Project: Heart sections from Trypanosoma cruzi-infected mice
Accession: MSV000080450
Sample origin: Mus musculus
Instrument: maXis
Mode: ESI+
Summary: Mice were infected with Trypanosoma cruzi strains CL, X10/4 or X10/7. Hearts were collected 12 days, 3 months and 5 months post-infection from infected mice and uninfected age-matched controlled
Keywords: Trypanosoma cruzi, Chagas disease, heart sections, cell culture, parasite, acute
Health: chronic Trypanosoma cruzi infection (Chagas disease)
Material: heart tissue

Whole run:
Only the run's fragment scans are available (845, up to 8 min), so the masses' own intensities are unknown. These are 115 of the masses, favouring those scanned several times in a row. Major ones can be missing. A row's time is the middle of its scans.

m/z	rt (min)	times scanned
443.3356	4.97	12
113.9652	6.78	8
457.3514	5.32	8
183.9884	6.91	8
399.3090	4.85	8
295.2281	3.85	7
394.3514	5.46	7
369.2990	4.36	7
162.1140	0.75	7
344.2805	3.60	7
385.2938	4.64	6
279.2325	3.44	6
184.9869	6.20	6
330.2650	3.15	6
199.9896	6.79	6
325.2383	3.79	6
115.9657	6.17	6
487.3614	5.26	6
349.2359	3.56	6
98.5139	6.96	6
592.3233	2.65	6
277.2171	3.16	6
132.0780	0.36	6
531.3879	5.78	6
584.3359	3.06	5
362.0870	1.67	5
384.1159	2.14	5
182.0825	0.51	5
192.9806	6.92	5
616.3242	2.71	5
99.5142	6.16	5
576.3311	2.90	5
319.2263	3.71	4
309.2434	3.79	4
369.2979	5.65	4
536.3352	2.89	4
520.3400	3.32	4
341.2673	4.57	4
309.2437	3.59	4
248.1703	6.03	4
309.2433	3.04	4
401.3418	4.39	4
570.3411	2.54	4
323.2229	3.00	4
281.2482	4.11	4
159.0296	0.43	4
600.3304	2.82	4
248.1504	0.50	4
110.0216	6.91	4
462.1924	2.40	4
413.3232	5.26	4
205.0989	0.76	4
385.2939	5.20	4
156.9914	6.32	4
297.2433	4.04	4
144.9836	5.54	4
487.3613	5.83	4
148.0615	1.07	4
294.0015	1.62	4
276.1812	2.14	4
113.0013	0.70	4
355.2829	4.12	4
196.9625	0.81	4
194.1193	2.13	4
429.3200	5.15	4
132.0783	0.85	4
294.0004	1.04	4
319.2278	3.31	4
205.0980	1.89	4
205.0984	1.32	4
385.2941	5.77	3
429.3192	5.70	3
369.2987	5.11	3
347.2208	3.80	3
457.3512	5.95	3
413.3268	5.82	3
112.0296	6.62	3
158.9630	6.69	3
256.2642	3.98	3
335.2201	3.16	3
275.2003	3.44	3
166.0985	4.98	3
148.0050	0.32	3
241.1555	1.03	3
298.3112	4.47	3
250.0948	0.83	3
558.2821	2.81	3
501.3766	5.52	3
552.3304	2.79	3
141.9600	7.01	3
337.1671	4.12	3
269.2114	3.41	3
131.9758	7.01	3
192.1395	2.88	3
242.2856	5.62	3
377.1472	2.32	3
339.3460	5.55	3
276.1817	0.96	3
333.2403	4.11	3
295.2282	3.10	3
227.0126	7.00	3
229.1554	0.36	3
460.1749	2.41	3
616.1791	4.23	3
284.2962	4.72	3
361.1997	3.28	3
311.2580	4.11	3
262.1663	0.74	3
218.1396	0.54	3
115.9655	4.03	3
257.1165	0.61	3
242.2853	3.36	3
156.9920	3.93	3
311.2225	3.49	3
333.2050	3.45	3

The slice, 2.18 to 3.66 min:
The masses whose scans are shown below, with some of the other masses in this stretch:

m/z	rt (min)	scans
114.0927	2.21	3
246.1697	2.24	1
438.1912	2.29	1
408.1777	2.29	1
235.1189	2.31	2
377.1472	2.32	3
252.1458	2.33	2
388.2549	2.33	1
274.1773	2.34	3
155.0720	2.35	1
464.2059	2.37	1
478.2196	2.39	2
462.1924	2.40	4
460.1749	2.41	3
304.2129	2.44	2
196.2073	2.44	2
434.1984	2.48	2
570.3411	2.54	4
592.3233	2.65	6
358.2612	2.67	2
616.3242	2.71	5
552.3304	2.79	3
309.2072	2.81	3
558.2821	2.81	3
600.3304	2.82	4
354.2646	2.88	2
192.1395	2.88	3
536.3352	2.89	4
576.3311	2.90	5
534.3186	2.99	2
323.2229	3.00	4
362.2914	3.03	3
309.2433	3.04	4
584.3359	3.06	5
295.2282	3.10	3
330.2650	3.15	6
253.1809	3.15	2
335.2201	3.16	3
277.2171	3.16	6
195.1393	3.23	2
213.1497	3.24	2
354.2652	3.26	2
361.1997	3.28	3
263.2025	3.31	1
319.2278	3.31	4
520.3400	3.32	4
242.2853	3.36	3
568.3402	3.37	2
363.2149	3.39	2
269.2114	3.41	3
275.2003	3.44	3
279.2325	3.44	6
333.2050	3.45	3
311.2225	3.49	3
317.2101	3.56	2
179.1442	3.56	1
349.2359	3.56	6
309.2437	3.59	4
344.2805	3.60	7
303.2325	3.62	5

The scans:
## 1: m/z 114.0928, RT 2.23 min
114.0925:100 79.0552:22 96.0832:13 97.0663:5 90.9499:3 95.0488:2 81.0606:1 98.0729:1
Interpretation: Tentatively Caprolactam, OC1=NCCCCC1 (C6H11NO, [M+H]+). A better scan would help confirm this. Confidence 0.62.
Peaks: 79.0552 C6H7+; 96.0832 C6H10N+; 97.0663 C6H9O+; 114.0925 C6H12NO+ (precursor)
Chance of each structure for C6H11NO [M+H]+: Caprolactam, OC1=NCCCCC1: 62%; Cyclohexanone oxime, ON=C1CCCCC1: 3%; not listed: 35%

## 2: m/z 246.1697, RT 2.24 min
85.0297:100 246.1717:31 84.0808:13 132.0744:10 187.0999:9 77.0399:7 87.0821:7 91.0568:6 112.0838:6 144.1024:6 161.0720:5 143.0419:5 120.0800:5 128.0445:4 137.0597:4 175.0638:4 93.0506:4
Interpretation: Ion formula C12H24NO4+; adduct and structure open. Confidence 0.96.
Peaks: 77.0399 C6H5+; 84.0808 C5H10N+; 85.0297 C4H5O2+; 87.0821 C5H11O+; 91.0568 C7H7+; 120.0800 C8H10N+; 144.1024 C7H14NO2+; 187.0999 C9H15O4+; 246.1717 C12H24NO4+ (precursor)

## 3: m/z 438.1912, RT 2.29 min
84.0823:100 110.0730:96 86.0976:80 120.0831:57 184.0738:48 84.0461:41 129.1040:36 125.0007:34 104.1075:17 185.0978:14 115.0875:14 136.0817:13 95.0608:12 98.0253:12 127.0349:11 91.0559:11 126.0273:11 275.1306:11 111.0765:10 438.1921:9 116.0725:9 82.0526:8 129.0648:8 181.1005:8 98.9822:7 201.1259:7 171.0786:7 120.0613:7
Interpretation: Tentatively the lipid LPC 10:3;O2 (C18H32NO9P, [M+H]+). Confidence 0.54.
Peaks: 84.0461 C4H6NO+; 84.0823 C5H10N+; 86.0976 C5H12N+; 91.0559 C7H7+; 98.0253 C4H4NO2+; 104.1075 C5H14NO+; 116.0725 C5H10NO2+; 120.0831 C8H10N+; 125.0007 C2H6O4P+; 171.0786 C5H16O4P+; 181.1005 C7H18O3P+; 184.0738 C5H15NO4P+; 185.0978 C13H13O+; 438.1921 C18H33NO9P+ (precursor)

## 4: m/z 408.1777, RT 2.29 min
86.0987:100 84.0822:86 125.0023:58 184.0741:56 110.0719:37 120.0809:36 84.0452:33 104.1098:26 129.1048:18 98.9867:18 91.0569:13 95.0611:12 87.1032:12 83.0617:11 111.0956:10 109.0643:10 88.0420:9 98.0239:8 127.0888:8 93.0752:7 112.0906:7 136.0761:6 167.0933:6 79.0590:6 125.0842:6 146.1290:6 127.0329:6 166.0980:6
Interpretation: Tentative composition C17H31NO8P+. Confidence 0.70.
Peaks: 84.0452 C4H6NO+; 84.0822 C5H10N+; 86.0987 C5H12N+; 98.0239 C4H4NO2+; 98.9867 H4O4P+; 109.0643 C7H9O+; 120.0809 C8H10N+; 125.0023 C2H6O4P+; 136.0761 C8H10NO+; 167.0933 C6H15O5+; 184.0741 C5H15NO4P+

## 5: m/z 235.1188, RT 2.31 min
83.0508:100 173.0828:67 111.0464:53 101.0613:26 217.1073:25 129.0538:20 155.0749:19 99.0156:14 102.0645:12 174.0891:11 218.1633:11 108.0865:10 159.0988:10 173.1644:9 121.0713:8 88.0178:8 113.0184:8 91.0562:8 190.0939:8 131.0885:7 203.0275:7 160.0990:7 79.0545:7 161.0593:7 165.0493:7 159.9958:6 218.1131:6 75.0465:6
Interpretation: Tentatively bis(2-hydroxyethyl) hexanedioate, O=C(CCCCC(=O)OCCO)OCCO (C10H18O6, [M+H]+). Confidence 0.66.
Peaks: 75.0465 C3H7O2+; 79.0545 C6H7+; 83.0508 C5H7O+; 91.0562 C7H7+; 101.0613 C5H9O2+; 111.0464 C6H7O2+; 129.0538 C6H9O3+; 173.0828 C8H13O4+; 217.1073 C10H17O5+
Chance of each structure for C10H18O6 [M+H]+: bis(2-hydroxyethyl) hexanedioate, O=C(CCCCC(=O)OCCO)OCCO: 66%; not listed: 34%

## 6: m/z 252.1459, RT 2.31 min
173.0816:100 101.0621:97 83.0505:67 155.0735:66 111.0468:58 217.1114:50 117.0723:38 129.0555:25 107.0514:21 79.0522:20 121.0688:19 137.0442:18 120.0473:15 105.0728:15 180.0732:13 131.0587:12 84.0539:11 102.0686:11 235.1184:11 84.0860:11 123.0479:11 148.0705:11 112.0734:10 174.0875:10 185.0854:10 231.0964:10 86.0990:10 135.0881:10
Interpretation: Comes out with scan 5, and the two masses fit one molecule, C10H18O6, as [M+H]+ there and [M+NH4]+ here. That would make the ion C10H22NO6+.
Peaks: 83.0505 C5H7O+; 101.0621 C5H9O2+; 107.0514 C7H7O+; 111.0468 C6H7O2+; 117.0723 C9H9+; 129.0555 C6H9O3+; 137.0442 C4H9O5+; 173.0816 C8H13O4+; 217.1114 C10H17O5+; 235.1184 C10H19O6+

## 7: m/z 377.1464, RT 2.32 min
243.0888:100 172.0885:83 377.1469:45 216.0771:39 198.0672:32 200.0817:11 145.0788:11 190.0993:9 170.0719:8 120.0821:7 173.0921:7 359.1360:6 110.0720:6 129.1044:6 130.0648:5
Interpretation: Best structure, with high confidence: Riboflavin, Cc1cc2nc3c(=O)[nH]c(=O)nc-3n(CC(O)C(O)C(O)CO)c2cc1C (C17H20N4O6, [M+H]+). Confidence 0.90.
Peaks: 110.0720 C5H8N3+; 120.0821 C8H10N+; 129.1044 C6H13N2O+; 130.0648 C9H8N+; 145.0788 C9H9N2+; 170.0719 C10H8N3+; 172.0885 C10H10N3+; 190.0993 C10H12N3O+; 198.0672 C11H8N3O+; 200.0817 C11H10N3O+; 216.0771 C11H10N3O2+; 359.1360 C17H19N4O5+; 377.1469 C17H21N4O6+ (precursor)
Chance of each structure for C17H20N4O6 [M+H]+: Riboflavin, Cc1cc2nc3c(=O)[nH]c(=O)nc-3n(CC(O)C(O)C(O)CO)c2cc1C: 90%; not listed: 10%

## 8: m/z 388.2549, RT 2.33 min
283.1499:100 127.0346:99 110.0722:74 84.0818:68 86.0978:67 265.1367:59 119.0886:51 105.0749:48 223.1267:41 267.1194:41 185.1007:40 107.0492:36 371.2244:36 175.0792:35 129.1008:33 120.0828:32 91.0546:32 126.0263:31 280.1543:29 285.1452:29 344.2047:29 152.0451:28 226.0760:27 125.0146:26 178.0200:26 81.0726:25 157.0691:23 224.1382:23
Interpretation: Ion formula C16H38NO9+; adduct and structure open. A better scan would help confirm this. Some main peaks are unassigned, so the spectrum may be mixed.

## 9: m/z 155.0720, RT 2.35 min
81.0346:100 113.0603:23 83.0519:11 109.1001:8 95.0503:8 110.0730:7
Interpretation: Tentative composition C8H11O3+. A better scan would help confirm this. Confidence 0.70.
Peaks: 81.0346 C5H5O+; 95.0503 C6H7O+; 113.0603 C6H9O2+
Chance of each structure for C8H10O3 [M+H]+: methyl 3-(furan-2-yl)propanoate, COC(=O)CCc1ccco1: 11%; not listed: 89%

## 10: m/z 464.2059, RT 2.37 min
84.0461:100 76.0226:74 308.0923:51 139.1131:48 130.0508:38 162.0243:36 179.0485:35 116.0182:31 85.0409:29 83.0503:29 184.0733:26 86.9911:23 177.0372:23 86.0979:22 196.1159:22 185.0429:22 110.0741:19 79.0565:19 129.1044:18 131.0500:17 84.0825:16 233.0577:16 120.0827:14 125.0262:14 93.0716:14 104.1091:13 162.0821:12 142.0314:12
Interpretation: Likely formula C19H33N3O8S ([M+H]+, ion C19H34N3O8S+). Confidence 0.96.
Peaks: 76.0226 C2H6NS+; 79.0565 C6H7+; 83.0503 C5H7O+; 84.0461 C4H6NO+; 84.0825 C5H10N+; 85.0409 C3H5N2O+; 86.0979 C5H12N+; 86.9911 C3H3OS+; 93.0716 C7H9+; 104.1091 C5H14NO+; 116.0182 C4H6NOS+; 120.0827 C8H10N+; 129.1044 C6H13N2O+; 130.0508 C5H8NO3+; 131.0500 C9H7O+; 139.1131 C9H15O+; 162.0243 C5H8NO3S+; 177.0372 C10H9OS+; 233.0577 C11H9N2O4+; 308.0923 C10H18N3O6S+

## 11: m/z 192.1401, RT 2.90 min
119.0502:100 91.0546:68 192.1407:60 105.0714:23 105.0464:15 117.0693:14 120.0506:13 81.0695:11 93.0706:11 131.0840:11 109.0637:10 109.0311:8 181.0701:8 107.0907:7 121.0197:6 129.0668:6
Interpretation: Ion formula C12H18NO+; adduct and structure open. Confidence 1.00. Class: Benzene and substituted derivatives.
Peaks: 81.0695 C6H9+; 91.0546 C7H7+; 93.0706 C7H9+; 105.0714 C8H9+; 117.0693 C9H9+; 119.0502 C8H7O+; 192.1407 C12H18NO+ (precursor)

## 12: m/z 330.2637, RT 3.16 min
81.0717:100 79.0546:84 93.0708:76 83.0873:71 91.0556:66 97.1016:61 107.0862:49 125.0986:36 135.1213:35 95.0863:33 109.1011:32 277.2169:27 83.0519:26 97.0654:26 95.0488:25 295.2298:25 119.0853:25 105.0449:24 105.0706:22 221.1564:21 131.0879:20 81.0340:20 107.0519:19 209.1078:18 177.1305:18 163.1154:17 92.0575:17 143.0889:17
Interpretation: Likely formula C18H32O4 ([M+NH4]+, ion C18H36NO4+). Confidence 0.94.
Peaks: 79.0546 C6H7+; 81.0340 C5H5O+; 81.0717 C6H9+; 83.0873 C6H11+; 91.0556 C7H7+; 93.0708 C7H9+; 95.0488 C6H7O+; 95.0863 C7H11+; 97.0654 C6H9O+; 97.1016 C7H13+; 105.0706 C8H9+; 107.0519 C7H7O+; 107.0862 C8H11+; 109.1011 C8H13+; 119.0853 C9H11+; 125.0986 C8H13O+; 131.0879 C10H11+; 177.1305 C12H17O+; 277.2169 C18H29O2+; 295.2298 C18H31O3+

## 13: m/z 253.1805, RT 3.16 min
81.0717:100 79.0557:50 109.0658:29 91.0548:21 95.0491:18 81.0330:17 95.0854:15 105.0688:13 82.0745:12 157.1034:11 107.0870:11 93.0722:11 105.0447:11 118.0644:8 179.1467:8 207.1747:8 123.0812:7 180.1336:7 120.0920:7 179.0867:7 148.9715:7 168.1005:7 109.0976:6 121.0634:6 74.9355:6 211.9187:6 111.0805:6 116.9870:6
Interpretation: Ion formula C15H25O3+; adduct and structure open. Confidence 0.98.
Peaks: 79.0557 C6H7+; 81.0330 C5H5O+; 81.0717 C6H9+; 91.0548 C7H7+; 93.0722 C7H9+; 95.0491 C6H7O+; 95.0854 C7H11+; 105.0688 C8H9+; 107.0870 C8H11+; 109.0658 C7H9O+; 111.0805 C7H11O+; 123.0812 C8H11O+; 157.1034 C12H13+; 207.1747 C14H23O+

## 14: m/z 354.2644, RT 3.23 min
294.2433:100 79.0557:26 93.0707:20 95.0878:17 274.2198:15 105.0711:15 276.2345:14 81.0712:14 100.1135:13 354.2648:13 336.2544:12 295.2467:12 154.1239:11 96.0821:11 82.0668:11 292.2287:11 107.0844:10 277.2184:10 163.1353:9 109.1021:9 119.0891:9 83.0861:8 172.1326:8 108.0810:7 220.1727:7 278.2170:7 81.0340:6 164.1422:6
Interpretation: Ion formula C20H36NO4+; adduct and structure open. Confidence 1.00.
Peaks: 79.0557 C6H7+; 81.0340 C5H5O+; 81.0712 C6H9+; 82.0668 C5H8N+; 83.0861 C6H11+; 93.0707 C7H9+; 95.0878 C7H11+; 96.0821 C6H10N+; 100.1135 C6H14N+; 105.0711 C8H9+; 108.0810 C7H10N+; 109.1021 C8H13+; 154.1239 C9H16NO+; 163.1353 C8H19O3+; 172.1326 C9H18NO2+; 220.1727 C14H22NO+; 274.2198 C18H28NO+; 276.2345 C18H30NO+; 277.2184 C18H29O2+; 278.2170 C17H28NO2+; 292.2287 C18H30NO2+; 294.2433 C18H32NO2+; 336.2544 C20H34NO3+; 354.2648 C20H36NO4+ (precursor)

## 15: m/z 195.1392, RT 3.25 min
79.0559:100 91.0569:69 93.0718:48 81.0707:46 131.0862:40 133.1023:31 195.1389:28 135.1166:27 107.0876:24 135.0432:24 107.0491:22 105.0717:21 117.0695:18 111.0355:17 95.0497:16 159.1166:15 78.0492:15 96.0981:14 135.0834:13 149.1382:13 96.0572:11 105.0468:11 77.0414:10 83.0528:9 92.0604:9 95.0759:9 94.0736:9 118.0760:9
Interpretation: Ion formula C12H19O2+; adduct and structure open. Confidence 1.00.
Peaks: 79.0559 C6H7+; 81.0707 C6H9+; 93.0718 C7H9+; 95.0497 C6H7O+; 105.0717 C8H9+; 107.0491 C7H7O+; 107.0876 C8H11+; 117.0695 C9H9+; 131.0862 C10H11+; 133.1023 C10H13+; 135.0834 C9H11O+; 135.1166 C10H15+; 159.1166 C12H15+; 195.1389 C12H19O2+ (precursor)

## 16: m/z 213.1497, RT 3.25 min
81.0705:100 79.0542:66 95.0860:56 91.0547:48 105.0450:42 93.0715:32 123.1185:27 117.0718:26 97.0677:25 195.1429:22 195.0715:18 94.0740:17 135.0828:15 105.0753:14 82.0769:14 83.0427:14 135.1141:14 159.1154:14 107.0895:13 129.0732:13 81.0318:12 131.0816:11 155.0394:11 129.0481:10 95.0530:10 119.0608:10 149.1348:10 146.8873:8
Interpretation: Ion formula C12H21O3+; adduct and structure open. Confidence 0.98.
Peaks: 79.0542 C6H7+; 81.0705 C6H9+; 91.0547 C7H7+; 93.0715 C7H9+; 95.0860 C7H11+; 117.0718 C9H9+; 123.1185 C9H15+; 135.0828 C9H11O+; 149.1348 C11H17+

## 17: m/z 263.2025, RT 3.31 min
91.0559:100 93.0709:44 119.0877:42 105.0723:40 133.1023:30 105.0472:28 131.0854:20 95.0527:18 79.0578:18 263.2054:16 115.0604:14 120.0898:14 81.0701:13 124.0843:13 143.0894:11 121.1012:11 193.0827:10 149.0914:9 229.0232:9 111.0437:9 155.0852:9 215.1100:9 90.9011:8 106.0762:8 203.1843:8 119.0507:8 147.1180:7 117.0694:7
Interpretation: Ion formula C17H27O2+; adduct and structure open. Confidence 0.97.
Peaks: 81.0701 C6H9+; 91.0559 C7H7+; 93.0709 C7H9+; 105.0723 C8H9+; 111.0437 C6H7O2+; 117.0694 C9H9+; 119.0507 C8H7O+; 119.0877 C9H11+; 121.1012 C9H13+; 131.0854 C10H11+; 133.1023 C10H13+; 147.1180 C11H15+; 263.2054 C17H27O2+ (precursor)

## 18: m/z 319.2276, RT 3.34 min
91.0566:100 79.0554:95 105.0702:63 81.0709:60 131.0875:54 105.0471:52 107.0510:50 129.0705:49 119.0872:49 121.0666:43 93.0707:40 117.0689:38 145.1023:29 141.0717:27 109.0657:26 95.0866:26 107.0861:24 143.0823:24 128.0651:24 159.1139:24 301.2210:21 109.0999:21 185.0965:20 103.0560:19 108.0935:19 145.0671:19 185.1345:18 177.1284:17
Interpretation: Ion formula C20H31O3+; adduct and structure open. Confidence 1.00.
Peaks: 79.0554 C6H7+; 81.0709 C6H9+; 91.0566 C7H7+; 93.0707 C7H9+; 95.0866 C7H11+; 103.0560 C8H7+; 105.0702 C8H9+; 107.0510 C7H7O+; 107.0861 C8H11+; 109.0657 C7H9O+; 119.0872 C9H11+; 121.0666 C8H9O+; 129.0705 C10H9+; 131.0875 C10H11+; 141.0717 C11H9+; 145.0671 C10H9O+; 145.1023 C11H13+; 177.1284 C12H17O+; 185.1345 C14H17+; 301.2210 C20H29O2+

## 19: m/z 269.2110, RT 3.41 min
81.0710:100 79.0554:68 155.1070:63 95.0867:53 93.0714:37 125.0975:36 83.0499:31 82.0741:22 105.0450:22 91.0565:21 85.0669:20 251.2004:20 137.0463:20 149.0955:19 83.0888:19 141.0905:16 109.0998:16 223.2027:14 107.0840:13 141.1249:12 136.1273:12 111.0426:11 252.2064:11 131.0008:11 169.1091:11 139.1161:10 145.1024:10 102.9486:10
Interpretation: Ion formula C16H29O3+; adduct and structure open. Confidence 0.99.
Peaks: 79.0554 C6H7+; 81.0710 C6H9+; 83.0499 C5H7O+; 85.0669 C5H9O+; 91.0565 C7H7+; 93.0714 C7H9+; 95.0867 C7H11+; 125.0975 C8H13O+; 141.0905 C8H13O2+; 145.1024 C11H13+; 155.1070 C9H15O2+; 251.2004 C16H27O2+

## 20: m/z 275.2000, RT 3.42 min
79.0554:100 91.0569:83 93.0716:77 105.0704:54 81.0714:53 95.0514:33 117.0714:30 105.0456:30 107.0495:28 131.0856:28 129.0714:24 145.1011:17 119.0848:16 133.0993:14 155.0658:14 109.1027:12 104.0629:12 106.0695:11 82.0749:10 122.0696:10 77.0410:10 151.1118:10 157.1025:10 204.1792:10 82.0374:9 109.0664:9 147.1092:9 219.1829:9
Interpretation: Ion formula C18H27O2+; adduct and structure open. Confidence 1.00.
Peaks: 77.0410 C6H5+; 79.0554 C6H7+; 81.0714 C6H9+; 91.0569 C7H7+; 93.0716 C7H9+; 95.0514 C6H7O+; 105.0704 C8H9+; 107.0495 C7H7O+; 109.0664 C7H9O+; 109.1027 C8H13+; 117.0714 C9H9+; 119.0848 C9H11+; 129.0714 C10H9+; 131.0856 C10H11+; 145.1011 C11H13+; 151.1118 C10H15O+; 157.1025 C12H13+

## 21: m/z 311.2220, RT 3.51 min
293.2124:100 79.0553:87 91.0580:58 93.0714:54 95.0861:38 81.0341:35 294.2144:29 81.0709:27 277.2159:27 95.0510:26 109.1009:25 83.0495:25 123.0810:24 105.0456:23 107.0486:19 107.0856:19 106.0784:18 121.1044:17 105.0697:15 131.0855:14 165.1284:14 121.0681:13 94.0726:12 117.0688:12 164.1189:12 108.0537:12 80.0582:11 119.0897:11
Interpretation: Ion formula C18H31O4+; adduct and structure open. Confidence 0.98.
Peaks: 79.0553 C6H7+; 81.0341 C5H5O+; 81.0709 C6H9+; 83.0495 C5H7O+; 93.0714 C7H9+; 95.0510 C6H7O+; 95.0861 C7H11+; 105.0697 C8H9+; 107.0486 C7H7O+; 107.0856 C8H11+; 109.1009 C8H13+; 123.0810 C8H11O+; 131.0855 C10H11+; 165.1284 C11H17O+; 293.2124 C18H29O3+

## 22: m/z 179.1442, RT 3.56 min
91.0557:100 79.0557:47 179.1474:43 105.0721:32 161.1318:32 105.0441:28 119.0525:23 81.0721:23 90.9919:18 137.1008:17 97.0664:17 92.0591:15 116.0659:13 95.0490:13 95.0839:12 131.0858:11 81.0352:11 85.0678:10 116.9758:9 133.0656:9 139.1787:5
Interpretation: Ion formula C12H19O+; adduct and structure open. Confidence 1.00.
Peaks: 79.0557 C6H7+; 81.0352 C5H5O+; 81.0721 C6H9+; 91.0557 C7H7+; 95.0490 C6H7O+; 97.0664 C6H9O+; 105.0721 C8H9+; 131.0858 C10H11+

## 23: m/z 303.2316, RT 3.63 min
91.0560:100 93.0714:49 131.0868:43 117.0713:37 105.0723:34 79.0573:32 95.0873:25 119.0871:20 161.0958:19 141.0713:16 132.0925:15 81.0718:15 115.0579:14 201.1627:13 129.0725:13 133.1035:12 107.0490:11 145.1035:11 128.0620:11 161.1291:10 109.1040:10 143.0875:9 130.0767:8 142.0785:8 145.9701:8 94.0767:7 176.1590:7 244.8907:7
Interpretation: Ion formula C20H31O2+; adduct and structure open. Confidence 1.00.
Peaks: 81.0718 C6H9+; 91.0560 C7H7+; 93.0714 C7H9+; 95.0873 C7H11+; 105.0723 C8H9+; 107.0490 C7H7O+; 117.0713 C9H9+; 119.0871 C9H11+; 129.0725 C10H9+; 131.0868 C10H11+; 133.1035 C10H13+; 141.0713 C11H9+; 143.0875 C11H11+; 145.1035 C11H13+; 161.0958 C11H13O+
Chance of each structure for C20H30O2 [M+H]+: Methyl-1-testosterone, CC12C=CC(=O)CC1CCC1C2CCC2(C)C1CCC2(C)O: 22%; CCC12CCC3C(CCC4CC(=O)C=CC43C)C1CCC2O: 6%; CC1CCC2C3CCC4CC(=O)C=CC4(C)C3CCC12CO: 4%; Norethandrolone, CCC1(O)CCC2C3CCC4=CC(=O)CCC4C3CCC21C: 3%; not listed: 65%

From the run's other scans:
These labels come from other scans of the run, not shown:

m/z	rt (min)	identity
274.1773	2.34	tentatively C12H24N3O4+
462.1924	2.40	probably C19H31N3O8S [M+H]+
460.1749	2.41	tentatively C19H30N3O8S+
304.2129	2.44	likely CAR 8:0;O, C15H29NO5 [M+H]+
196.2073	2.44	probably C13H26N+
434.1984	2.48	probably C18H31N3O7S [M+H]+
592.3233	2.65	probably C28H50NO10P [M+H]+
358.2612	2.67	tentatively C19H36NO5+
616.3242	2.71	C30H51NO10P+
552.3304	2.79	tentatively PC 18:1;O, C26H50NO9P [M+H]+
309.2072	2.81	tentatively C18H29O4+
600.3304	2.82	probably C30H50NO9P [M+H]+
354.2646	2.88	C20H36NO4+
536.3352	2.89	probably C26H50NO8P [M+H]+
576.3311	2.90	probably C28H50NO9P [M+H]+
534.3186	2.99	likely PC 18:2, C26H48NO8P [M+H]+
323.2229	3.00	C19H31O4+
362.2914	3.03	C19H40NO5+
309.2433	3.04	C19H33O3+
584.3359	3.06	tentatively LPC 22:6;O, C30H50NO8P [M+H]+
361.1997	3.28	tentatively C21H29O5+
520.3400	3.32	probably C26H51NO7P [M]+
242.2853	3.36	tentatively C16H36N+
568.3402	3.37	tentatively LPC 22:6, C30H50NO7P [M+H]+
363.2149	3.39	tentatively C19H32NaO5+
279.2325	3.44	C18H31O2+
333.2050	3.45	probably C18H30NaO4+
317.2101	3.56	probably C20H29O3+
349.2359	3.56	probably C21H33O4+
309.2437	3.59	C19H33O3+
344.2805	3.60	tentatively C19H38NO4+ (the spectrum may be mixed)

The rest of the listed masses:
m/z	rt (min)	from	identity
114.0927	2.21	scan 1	tentatively Caprolactam, C6H11NO [M+H]+, usually a lab contaminant
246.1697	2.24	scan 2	C12H24NO4+
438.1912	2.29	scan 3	tentatively LPC 10:3;O2, C18H32NO9P [M+H]+
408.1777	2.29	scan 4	tentatively C17H31NO8P+
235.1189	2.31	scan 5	tentatively bis(2-hydroxyethyl) hexanedioate, C10H18O6 [M+H]+, usually a lab contaminant
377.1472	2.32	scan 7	Riboflavin, C17H20N4O6 [M+H]+
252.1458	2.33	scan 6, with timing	probably [M+NH4]+ of the molecule that gives 235.1189 (tentatively bis(2-hydroxyethyl) hexanedioate), usually a lab contaminant
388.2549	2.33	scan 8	probably C16H38NO9+ (the spectrum may be mixed)
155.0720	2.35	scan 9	tentatively C8H11O3+
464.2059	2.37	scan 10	probably C19H33N3O8S [M+H]+
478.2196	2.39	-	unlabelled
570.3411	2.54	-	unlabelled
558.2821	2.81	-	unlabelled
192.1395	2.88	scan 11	C12H18NO+
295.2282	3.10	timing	probably [M+H-H2O]+ of the molecule that gives 330.2650 (C18H32O4)
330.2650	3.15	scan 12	probably C18H32O4 [M+NH4]+
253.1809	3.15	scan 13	C15H25O3+
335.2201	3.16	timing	probably [M+Na]+ of the molecule that gives 330.2650 (C18H32O4)
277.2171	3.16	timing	probably [M+H-2H2O]+ of the molecule that gives 330.2650 (C18H32O4)
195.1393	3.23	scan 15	C12H19O2+
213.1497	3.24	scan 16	C12H21O3+
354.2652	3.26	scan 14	C20H36NO4+
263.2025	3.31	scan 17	C17H27O2+
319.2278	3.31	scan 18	C20H31O3+
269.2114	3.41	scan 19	C16H29O3+
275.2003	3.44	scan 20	C18H27O2+
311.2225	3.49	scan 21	C18H31O4+
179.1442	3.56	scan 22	C12H19O+
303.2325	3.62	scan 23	C20H31O2+

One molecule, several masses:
- At 2.31 min, 2 masses probably come from one molecule, tentatively bis(2-hydroxyethyl) hexanedioate (C10H18O6), usually a lab contaminant: 235.1189 [M+H]+ and 252.1458 [M+NH4]+.
- At 3.15 min, 4 masses probably come from one molecule, C18H32O4: 330.2650 [M+NH4]+, 335.2201 [M+Na]+, 295.2282 [M+H-H2O]+ and 277.2171 [M+H-2H2O]+.